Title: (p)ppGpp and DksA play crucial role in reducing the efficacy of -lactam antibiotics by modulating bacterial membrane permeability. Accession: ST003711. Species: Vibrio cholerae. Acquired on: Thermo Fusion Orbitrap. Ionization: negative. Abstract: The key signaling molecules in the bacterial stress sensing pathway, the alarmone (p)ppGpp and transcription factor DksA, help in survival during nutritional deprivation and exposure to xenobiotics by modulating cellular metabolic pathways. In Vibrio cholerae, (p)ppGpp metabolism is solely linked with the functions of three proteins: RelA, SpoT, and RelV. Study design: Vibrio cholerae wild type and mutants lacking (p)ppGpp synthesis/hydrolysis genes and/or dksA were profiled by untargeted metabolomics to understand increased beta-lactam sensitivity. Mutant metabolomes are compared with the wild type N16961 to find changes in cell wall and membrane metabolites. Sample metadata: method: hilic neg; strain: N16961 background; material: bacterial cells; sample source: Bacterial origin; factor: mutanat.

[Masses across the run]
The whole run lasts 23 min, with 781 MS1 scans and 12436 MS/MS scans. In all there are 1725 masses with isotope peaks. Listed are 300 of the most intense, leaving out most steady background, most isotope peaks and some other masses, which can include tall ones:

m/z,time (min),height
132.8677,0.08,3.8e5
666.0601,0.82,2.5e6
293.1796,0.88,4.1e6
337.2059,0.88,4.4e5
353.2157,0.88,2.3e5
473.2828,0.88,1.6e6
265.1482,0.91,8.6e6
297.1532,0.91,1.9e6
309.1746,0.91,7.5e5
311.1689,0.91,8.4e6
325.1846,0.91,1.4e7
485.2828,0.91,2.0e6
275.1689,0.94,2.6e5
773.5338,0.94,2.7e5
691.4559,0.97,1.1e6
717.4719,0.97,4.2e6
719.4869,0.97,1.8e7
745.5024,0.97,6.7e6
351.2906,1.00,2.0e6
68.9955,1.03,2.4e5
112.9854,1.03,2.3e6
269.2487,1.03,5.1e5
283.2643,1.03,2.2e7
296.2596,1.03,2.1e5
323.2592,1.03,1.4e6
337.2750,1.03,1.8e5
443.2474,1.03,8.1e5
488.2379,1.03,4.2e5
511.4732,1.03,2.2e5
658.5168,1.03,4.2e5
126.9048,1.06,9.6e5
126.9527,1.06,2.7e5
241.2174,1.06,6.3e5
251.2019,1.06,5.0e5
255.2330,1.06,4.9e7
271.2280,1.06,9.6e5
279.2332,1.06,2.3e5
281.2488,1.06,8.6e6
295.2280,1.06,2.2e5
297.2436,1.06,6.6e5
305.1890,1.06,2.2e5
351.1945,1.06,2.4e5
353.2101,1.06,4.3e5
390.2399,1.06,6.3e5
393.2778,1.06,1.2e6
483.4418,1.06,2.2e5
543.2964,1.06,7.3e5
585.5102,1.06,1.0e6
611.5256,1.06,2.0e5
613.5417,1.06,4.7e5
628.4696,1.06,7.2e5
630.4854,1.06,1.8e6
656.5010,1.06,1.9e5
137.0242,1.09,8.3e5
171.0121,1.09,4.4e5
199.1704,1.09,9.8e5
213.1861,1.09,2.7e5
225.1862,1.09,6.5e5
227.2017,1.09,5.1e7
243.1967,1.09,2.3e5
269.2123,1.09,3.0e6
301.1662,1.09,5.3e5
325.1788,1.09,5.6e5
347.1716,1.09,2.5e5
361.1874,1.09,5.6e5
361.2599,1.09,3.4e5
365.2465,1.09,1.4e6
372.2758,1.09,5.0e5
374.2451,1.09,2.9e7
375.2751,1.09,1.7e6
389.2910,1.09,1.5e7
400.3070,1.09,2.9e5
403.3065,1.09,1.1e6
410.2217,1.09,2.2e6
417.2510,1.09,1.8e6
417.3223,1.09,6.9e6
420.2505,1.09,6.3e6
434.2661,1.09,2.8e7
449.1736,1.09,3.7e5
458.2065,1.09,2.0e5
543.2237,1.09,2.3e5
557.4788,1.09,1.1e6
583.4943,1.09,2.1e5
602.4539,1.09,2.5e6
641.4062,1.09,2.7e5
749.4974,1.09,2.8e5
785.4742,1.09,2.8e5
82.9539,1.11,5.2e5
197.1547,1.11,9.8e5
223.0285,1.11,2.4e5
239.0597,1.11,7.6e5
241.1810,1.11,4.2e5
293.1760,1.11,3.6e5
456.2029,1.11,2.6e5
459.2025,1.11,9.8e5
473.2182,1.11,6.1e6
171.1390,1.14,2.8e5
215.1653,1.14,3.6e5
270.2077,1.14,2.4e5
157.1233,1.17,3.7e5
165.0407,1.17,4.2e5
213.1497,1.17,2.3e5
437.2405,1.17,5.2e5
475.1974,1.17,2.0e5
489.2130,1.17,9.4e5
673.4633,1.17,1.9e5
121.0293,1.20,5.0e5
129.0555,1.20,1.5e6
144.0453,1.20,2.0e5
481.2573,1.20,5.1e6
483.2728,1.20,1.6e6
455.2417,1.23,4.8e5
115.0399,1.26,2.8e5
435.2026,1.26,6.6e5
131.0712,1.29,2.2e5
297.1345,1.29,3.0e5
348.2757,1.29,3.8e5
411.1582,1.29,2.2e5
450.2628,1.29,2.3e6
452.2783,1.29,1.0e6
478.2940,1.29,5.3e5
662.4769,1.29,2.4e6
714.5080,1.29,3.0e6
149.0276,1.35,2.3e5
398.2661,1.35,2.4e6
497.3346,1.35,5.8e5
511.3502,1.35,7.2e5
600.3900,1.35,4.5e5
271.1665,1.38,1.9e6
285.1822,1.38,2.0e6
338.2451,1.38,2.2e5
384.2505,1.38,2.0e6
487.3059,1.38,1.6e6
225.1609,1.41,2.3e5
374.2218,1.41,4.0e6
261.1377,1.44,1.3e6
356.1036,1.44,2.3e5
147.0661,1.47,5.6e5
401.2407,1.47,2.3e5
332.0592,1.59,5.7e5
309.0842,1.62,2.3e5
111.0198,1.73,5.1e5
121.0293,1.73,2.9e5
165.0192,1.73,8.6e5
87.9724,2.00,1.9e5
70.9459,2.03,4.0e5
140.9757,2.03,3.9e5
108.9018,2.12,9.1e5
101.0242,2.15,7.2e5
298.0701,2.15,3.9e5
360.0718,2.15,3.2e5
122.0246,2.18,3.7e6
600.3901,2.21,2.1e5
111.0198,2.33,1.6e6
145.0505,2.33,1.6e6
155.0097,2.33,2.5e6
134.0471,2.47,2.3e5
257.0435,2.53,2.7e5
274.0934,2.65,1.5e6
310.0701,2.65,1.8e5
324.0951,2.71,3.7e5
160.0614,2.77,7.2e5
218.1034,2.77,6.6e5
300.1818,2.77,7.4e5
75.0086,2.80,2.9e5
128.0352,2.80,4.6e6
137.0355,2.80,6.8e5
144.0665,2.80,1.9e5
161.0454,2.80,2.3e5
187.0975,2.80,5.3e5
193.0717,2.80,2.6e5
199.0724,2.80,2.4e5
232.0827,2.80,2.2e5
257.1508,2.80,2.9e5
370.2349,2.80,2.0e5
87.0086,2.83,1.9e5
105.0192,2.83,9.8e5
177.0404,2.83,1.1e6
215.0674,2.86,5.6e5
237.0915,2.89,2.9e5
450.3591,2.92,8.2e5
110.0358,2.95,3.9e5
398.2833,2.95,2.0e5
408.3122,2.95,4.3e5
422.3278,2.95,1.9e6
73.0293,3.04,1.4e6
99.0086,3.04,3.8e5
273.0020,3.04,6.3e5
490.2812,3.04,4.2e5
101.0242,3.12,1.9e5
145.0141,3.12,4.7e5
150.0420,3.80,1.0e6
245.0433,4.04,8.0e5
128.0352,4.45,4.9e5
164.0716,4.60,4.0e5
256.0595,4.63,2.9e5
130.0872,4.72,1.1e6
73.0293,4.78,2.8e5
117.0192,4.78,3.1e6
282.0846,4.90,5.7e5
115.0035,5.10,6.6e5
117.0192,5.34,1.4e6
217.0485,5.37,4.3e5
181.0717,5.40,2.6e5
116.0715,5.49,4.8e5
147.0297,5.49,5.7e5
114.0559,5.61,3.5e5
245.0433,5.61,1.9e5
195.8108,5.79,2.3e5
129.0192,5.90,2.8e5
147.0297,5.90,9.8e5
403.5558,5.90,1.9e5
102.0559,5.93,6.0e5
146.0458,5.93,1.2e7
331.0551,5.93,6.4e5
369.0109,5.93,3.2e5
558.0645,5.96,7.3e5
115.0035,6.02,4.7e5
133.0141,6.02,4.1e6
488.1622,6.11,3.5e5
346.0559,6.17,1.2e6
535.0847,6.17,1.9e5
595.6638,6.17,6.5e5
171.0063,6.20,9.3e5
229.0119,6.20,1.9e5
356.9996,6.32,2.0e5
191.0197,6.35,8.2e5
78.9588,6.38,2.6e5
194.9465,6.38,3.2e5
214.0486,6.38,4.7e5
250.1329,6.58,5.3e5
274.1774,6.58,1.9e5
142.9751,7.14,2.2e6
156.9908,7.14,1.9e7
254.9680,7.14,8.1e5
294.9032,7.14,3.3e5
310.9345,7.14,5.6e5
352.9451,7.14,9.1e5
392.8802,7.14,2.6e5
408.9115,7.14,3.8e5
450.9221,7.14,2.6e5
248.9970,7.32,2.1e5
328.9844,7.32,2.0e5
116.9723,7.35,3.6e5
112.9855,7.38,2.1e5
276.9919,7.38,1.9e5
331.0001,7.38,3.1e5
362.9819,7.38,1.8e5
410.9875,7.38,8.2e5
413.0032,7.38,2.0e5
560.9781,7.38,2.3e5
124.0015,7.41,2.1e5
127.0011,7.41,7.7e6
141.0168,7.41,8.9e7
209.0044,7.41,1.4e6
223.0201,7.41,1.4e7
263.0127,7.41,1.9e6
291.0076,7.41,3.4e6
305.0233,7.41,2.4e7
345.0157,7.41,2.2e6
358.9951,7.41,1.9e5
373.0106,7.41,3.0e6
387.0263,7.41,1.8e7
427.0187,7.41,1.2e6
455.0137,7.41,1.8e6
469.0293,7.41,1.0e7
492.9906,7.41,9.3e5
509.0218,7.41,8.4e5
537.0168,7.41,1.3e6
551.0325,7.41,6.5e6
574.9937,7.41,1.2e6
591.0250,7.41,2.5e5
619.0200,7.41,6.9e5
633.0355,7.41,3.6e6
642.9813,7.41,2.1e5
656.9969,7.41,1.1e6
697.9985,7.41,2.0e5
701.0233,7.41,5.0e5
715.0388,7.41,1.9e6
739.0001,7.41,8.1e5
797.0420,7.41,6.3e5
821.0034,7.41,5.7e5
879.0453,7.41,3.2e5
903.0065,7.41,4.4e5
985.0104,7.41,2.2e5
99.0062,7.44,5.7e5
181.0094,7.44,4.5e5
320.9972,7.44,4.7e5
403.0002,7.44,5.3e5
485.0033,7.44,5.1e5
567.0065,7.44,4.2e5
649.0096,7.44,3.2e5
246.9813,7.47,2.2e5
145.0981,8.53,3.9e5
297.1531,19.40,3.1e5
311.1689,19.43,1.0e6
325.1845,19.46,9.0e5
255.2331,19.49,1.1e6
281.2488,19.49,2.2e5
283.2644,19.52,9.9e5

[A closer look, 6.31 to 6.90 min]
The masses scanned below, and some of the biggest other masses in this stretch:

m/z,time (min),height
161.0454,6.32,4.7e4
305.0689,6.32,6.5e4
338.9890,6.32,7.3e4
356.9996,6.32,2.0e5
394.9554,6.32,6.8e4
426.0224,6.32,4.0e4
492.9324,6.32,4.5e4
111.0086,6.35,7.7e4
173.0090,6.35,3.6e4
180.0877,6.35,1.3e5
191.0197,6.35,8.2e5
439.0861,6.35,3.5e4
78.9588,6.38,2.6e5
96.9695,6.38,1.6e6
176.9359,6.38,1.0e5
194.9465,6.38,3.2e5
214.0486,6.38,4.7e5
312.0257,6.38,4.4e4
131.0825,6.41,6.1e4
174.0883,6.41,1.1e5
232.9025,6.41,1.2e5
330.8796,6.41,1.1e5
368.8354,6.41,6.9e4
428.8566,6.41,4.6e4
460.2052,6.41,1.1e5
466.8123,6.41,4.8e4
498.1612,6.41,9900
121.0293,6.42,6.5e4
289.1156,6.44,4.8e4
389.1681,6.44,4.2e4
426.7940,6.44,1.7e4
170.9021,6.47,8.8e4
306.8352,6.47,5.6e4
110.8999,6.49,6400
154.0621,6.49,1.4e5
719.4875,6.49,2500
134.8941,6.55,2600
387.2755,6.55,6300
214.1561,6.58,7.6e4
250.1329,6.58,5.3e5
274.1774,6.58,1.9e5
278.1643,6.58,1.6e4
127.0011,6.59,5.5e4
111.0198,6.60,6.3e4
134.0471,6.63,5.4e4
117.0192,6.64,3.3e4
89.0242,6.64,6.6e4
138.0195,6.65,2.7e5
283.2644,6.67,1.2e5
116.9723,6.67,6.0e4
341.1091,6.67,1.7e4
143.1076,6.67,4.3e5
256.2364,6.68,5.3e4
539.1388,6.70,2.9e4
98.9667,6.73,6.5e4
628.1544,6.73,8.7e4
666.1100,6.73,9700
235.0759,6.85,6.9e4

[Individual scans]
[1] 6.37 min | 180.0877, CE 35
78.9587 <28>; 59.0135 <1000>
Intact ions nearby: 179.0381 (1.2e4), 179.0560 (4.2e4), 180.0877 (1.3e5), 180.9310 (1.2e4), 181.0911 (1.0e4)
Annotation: Ion C6H14NO5-, likely [M-H]- of C6H15NO5; structure open. (p = 0.96).
Possible structures for C6H15NO5 [M-H]- (probability):
  Glucamine, NCC(O)C(O)C(O)C(O)CO: 22%
  something else: 78%

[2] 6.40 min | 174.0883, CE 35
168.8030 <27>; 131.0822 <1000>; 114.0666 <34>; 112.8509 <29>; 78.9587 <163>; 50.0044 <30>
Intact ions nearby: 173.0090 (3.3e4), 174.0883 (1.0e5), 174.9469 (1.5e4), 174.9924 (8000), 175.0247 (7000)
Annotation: Ion C6H12N3O3-, likely [M-H]- of C6H13N3O3; structure open. (p = 0.99).
Possible structures for C6H13N3O3 [M-H]- (probability):
  Citrulline, NC(=O)NCCCC(N)C(=O)O: 29%
  something else: 71%

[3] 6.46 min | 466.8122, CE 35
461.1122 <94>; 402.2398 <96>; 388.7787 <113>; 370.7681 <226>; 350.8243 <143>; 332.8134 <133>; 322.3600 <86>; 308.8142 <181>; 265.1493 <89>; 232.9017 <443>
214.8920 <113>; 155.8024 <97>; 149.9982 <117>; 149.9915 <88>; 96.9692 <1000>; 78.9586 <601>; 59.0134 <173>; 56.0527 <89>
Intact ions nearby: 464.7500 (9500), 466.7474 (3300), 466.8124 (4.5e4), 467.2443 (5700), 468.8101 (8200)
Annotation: Reads as inorganic or metal-containing ion. (p = 0.80)

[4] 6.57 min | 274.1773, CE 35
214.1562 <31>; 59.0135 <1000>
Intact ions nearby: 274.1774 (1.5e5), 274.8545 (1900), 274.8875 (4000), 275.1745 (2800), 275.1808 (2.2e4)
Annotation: Ion formula C12H24N3O4-; adduct and structure open. (p = 0.96)

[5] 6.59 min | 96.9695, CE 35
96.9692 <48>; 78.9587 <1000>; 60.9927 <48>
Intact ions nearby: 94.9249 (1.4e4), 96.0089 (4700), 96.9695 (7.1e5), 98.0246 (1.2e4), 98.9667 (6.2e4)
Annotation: Mass differences fit H2O to 78.9587. Ion formula H2O4P-; adduct and structure open. Possibly formed in the source. (p = 0.97)

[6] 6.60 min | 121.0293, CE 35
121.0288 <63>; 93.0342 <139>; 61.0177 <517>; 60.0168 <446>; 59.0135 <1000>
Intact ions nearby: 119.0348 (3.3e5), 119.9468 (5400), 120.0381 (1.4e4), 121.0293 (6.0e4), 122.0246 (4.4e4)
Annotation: Mass differences fit CO to 93.0342. Ion C7H5O2-, likely [M-H]- of C7H6O2; structure open.

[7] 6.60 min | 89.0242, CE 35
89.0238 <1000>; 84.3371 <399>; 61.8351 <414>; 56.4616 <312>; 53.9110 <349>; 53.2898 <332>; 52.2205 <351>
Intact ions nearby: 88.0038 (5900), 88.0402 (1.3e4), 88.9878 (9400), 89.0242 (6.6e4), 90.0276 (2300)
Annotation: Best ion formula, uncertain: C3H5O3-. A better scan would help confirm this. Some main peaks are unassigned, so the spectrum may be mixed.

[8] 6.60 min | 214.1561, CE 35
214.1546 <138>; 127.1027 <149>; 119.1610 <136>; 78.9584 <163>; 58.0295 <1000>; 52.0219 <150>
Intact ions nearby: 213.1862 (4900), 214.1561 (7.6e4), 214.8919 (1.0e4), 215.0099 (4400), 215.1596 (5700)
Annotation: Appears at about the same time as scan 4, and the two masses fit one molecule, C10H21N3O2, as [M+CH3COO]- there and [M-H]- here. The ion is then C10H20N3O2-.

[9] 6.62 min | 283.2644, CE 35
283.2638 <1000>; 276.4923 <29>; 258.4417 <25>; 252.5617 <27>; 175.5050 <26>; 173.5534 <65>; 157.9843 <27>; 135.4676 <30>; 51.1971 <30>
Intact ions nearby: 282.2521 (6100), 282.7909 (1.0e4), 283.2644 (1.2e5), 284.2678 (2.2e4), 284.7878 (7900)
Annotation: Best ion formula, uncertain: C18H35O2-. A better scan would help confirm this.

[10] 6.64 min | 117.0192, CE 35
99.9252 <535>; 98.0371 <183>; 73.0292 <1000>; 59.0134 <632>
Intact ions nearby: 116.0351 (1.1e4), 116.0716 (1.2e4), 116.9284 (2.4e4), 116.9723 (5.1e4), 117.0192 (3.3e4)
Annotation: Ion formula C4H5O4-; adduct and structure open. (p = 1.00)

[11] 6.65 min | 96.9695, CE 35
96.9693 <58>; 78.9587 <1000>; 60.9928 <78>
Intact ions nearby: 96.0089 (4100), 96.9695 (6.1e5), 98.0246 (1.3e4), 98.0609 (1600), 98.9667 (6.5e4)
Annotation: Mass differences fit H2O to 78.9587. Ion formula H2O4P-; adduct and structure open. Possibly formed in the source. (p = 0.98)

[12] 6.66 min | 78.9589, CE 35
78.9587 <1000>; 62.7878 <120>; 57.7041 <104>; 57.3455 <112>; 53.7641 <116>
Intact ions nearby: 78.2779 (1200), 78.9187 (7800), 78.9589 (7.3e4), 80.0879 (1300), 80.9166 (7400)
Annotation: Comes out with scan 5, which has this ion among its fragments, so it may be a piece broken off in the ion source. From this scan alone: Ion formula O3P-; adduct and structure open. Possibly formed in the source.

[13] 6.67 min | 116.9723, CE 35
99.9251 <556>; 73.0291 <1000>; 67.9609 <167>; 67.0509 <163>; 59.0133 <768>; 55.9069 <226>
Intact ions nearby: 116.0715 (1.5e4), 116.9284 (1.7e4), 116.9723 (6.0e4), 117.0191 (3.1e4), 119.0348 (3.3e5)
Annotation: Not annotated.

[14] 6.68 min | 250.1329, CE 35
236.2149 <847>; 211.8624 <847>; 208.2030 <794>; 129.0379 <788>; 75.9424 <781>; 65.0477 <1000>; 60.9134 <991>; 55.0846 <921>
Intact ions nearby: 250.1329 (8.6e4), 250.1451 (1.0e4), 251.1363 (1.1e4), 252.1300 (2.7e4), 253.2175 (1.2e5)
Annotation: Elutes with scan 8, and the two masses fit one molecule, C10H21N3O2, as [M-H]- there and [M+Cl]- here. That would make the ion C10H21ClN3O2-.

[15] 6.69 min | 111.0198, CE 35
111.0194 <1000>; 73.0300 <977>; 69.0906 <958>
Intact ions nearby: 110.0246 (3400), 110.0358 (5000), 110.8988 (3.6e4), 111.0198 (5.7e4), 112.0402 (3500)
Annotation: Best ion formula, uncertain: C4H3N2O2-. A better scan would help confirm this.

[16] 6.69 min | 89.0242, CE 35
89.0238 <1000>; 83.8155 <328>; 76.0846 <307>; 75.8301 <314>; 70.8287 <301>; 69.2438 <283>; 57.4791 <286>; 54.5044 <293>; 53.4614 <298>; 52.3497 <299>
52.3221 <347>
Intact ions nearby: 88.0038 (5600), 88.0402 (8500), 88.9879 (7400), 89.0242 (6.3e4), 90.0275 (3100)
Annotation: Best ion formula, uncertain: C3H5O3-. A better scan would help confirm this. Some main peaks are unassigned, so the spectrum may be mixed.

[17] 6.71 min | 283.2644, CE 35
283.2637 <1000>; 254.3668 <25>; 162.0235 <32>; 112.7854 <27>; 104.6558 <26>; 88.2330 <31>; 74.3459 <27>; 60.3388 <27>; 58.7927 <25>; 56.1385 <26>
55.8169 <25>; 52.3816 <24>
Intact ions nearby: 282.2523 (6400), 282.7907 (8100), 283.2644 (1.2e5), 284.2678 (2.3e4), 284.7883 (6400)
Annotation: Best ion formula, uncertain: C18H35O2-. A better scan would help confirm this.

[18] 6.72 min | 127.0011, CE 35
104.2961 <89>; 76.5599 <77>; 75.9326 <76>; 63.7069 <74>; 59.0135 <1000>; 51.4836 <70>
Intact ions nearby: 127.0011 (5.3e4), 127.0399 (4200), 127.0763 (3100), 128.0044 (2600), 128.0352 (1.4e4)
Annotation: Best ion formula, uncertain: C3H4NaO4-. This ion alone may not settle the call. (p = 0.86)

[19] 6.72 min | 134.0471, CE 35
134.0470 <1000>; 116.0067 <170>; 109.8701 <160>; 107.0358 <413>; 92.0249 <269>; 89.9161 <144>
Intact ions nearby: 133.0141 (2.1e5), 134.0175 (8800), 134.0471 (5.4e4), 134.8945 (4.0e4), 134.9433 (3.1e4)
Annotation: Ion formula C5H4N5-; adduct and structure open. (p = 1.00)

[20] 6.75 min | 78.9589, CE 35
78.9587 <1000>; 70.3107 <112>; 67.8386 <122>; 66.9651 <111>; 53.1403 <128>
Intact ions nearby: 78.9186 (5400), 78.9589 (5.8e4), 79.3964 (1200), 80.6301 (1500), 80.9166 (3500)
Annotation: Comes out with scan 5, which has this ion among its fragments, so it may be a piece formed before the scan. From this scan alone: Ion formula O3P-; adduct and structure open. Possibly formed in the source.

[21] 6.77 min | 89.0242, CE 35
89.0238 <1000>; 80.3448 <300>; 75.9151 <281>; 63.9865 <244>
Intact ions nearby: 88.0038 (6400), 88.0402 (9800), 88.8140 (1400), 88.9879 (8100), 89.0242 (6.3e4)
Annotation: Best ion formula, uncertain: C3H5O3-. A better scan would help confirm this.

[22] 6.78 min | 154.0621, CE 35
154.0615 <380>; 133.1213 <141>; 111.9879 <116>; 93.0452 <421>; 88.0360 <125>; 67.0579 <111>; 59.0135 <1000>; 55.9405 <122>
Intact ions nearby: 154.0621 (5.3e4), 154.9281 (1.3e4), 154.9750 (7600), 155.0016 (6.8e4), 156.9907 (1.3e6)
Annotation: Ion C6H8N3O2-, likely [M-H]- of C6H9N3O2; structure open. (p = 0.97).
Possible structures for C6H9N3O2 [M-H]- (probability):
  histidine, NC(Cc1c[nH]cn1)C(=O)O: 29%
  something else: 71%

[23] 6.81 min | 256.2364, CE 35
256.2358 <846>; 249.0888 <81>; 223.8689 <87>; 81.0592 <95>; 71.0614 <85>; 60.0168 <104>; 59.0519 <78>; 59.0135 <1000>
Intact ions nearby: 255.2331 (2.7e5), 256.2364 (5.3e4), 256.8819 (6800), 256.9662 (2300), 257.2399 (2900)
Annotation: Ion C16H31O2-, likely [M-H]- of C16H32O2; structure open. The selected precursor is its M+1 isotope peak. (p = 0.89)

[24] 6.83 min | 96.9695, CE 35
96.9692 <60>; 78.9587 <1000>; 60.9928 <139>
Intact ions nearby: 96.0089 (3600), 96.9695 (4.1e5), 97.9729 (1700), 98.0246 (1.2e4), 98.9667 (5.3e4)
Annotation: Ion formula H2O4P-; adduct and structure open. Possibly formed in the source. (p = 0.94)

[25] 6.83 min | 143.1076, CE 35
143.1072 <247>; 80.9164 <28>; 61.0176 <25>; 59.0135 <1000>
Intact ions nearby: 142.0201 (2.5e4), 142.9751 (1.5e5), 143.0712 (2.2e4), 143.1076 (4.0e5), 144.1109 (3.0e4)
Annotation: Ion C8H15O2-, likely [M-H]- of C8H16O2; structure open. (p = 0.85).
Possible structures for C8H16O2 [M-H]- (probability):
  octanoate, CCCCCCCC(=O)O: 27%
  Hexyl acetate, CCCCCCOC(C)=O: 6%
  something else: 67%

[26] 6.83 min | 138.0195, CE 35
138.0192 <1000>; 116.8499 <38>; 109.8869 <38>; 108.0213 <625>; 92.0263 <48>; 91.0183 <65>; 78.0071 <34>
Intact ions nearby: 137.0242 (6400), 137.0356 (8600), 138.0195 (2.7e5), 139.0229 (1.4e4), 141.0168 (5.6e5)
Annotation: Ion C6H4NO3-, likely [M-H]- of C6H5NO3; structure open.

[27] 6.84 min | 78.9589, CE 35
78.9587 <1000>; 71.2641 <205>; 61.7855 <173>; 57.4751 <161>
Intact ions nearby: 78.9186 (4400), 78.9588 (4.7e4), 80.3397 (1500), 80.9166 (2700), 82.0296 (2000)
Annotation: This mass peaks at the same time as that of scan 5, whose fragments include this mass, so it may be a piece broken off in the ion source. From this scan alone: Ion formula O3P-; adduct and structure open. Possibly formed in the source.

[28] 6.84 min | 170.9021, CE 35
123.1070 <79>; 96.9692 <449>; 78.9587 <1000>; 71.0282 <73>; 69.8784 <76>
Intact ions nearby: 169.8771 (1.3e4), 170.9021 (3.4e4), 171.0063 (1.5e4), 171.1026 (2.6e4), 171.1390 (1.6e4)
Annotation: Reads as inorganic or metal-containing ion. (p = 0.65) The spectrum may be mixed.

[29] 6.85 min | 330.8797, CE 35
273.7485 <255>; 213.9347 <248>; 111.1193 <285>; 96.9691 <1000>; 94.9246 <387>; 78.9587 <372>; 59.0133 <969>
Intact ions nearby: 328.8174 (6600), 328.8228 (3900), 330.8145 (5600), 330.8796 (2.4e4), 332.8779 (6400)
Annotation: Reads as inorganic or metal-containing ion. (p = 0.80)

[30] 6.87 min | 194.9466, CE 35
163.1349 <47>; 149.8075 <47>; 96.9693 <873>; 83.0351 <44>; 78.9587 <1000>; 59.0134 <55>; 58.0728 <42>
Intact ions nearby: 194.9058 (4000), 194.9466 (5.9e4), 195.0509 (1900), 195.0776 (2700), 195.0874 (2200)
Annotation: Mass differences fit H3PO4 to 96.9693. Probably not a sample metabolite as such: salt cluster ion, C2H5O6PK-. (p = 0.93)

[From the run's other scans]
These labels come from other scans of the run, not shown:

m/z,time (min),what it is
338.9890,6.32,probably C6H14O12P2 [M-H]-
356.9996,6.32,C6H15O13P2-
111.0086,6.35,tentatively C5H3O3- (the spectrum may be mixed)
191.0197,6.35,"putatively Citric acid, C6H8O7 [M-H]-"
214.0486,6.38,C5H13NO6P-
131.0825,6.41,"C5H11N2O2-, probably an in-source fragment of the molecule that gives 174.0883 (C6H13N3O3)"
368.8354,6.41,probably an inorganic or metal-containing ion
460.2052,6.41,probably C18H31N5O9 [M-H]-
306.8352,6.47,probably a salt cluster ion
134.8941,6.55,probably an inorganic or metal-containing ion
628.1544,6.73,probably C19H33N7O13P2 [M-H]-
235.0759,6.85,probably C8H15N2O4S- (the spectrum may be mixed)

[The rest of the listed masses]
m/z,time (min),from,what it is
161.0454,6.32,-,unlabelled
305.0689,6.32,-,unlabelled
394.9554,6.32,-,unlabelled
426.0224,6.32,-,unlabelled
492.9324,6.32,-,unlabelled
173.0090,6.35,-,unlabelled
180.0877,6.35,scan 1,probably C6H15NO5 [M-H]-
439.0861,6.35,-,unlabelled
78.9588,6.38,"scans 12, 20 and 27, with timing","O3P-, probably an in-source fragment of the molecule that gives 96.9695 (H2O4P-)"
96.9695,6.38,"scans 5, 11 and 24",probably H2O4P-
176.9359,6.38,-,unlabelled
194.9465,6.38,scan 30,probably a salt cluster ion
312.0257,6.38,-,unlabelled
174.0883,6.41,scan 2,probably C6H13N3O3 [M-H]-
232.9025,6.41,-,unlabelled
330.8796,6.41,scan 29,probably an inorganic or metal-containing ion
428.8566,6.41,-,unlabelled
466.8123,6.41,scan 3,probably an inorganic or metal-containing ion
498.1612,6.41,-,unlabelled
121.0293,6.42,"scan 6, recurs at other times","probably C7H6O2 [M-H]- (perhaps background, or a peak's tail)"
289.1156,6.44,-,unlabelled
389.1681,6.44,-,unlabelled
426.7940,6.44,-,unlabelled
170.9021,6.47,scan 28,probably an inorganic or metal-containing ion
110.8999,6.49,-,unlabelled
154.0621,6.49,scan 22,probably C6H9N3O2 [M-H]-
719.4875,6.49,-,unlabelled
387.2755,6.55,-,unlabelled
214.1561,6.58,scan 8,probably C10H21N3O2 [M-H]-
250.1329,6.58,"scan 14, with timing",probably [M+Cl]- of the molecule that gives 214.1561 (C10H21N3O2)
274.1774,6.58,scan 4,C12H24N3O4-
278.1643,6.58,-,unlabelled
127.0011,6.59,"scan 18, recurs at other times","tentatively C3H4NaO4- (perhaps background, or a peak's tail)"
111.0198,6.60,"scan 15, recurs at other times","tentatively C4H3N2O2- (perhaps background, or a peak's tail)"
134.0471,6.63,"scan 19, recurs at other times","C5H4N5- (perhaps background, or a peak's tail)"
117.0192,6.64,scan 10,C4H5O4-
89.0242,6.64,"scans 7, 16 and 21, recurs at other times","tentatively C3H5O3- (the spectrum may be mixed) (perhaps background, or a peak's tail)"
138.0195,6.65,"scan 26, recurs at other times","probably C6H5NO3 [M-H]- (perhaps background, or a peak's tail)"
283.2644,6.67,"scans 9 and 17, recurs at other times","tentatively C18H35O2- (perhaps background, or a peak's tail)"
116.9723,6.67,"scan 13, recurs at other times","unlabelled (perhaps background, or a peak's tail)"
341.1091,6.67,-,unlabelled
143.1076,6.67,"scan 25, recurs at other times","probably C8H16O2 [M-H]- (perhaps background, or a peak's tail)"
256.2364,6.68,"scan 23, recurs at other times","perhaps an isotope peak of C16H31O2- (perhaps background, or a peak's tail)"
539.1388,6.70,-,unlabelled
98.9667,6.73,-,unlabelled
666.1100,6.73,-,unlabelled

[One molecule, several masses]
- At 6.41 min, 2 masses probably come from one molecule, C6H13N3O3: 174.0883 [M-H]- and 131.0825 fragment.
- At 6.58 min, 2 masses probably come from one molecule, C10H21N3O2: 214.1561 [M-H]- and 250.1329 [M+Cl]-.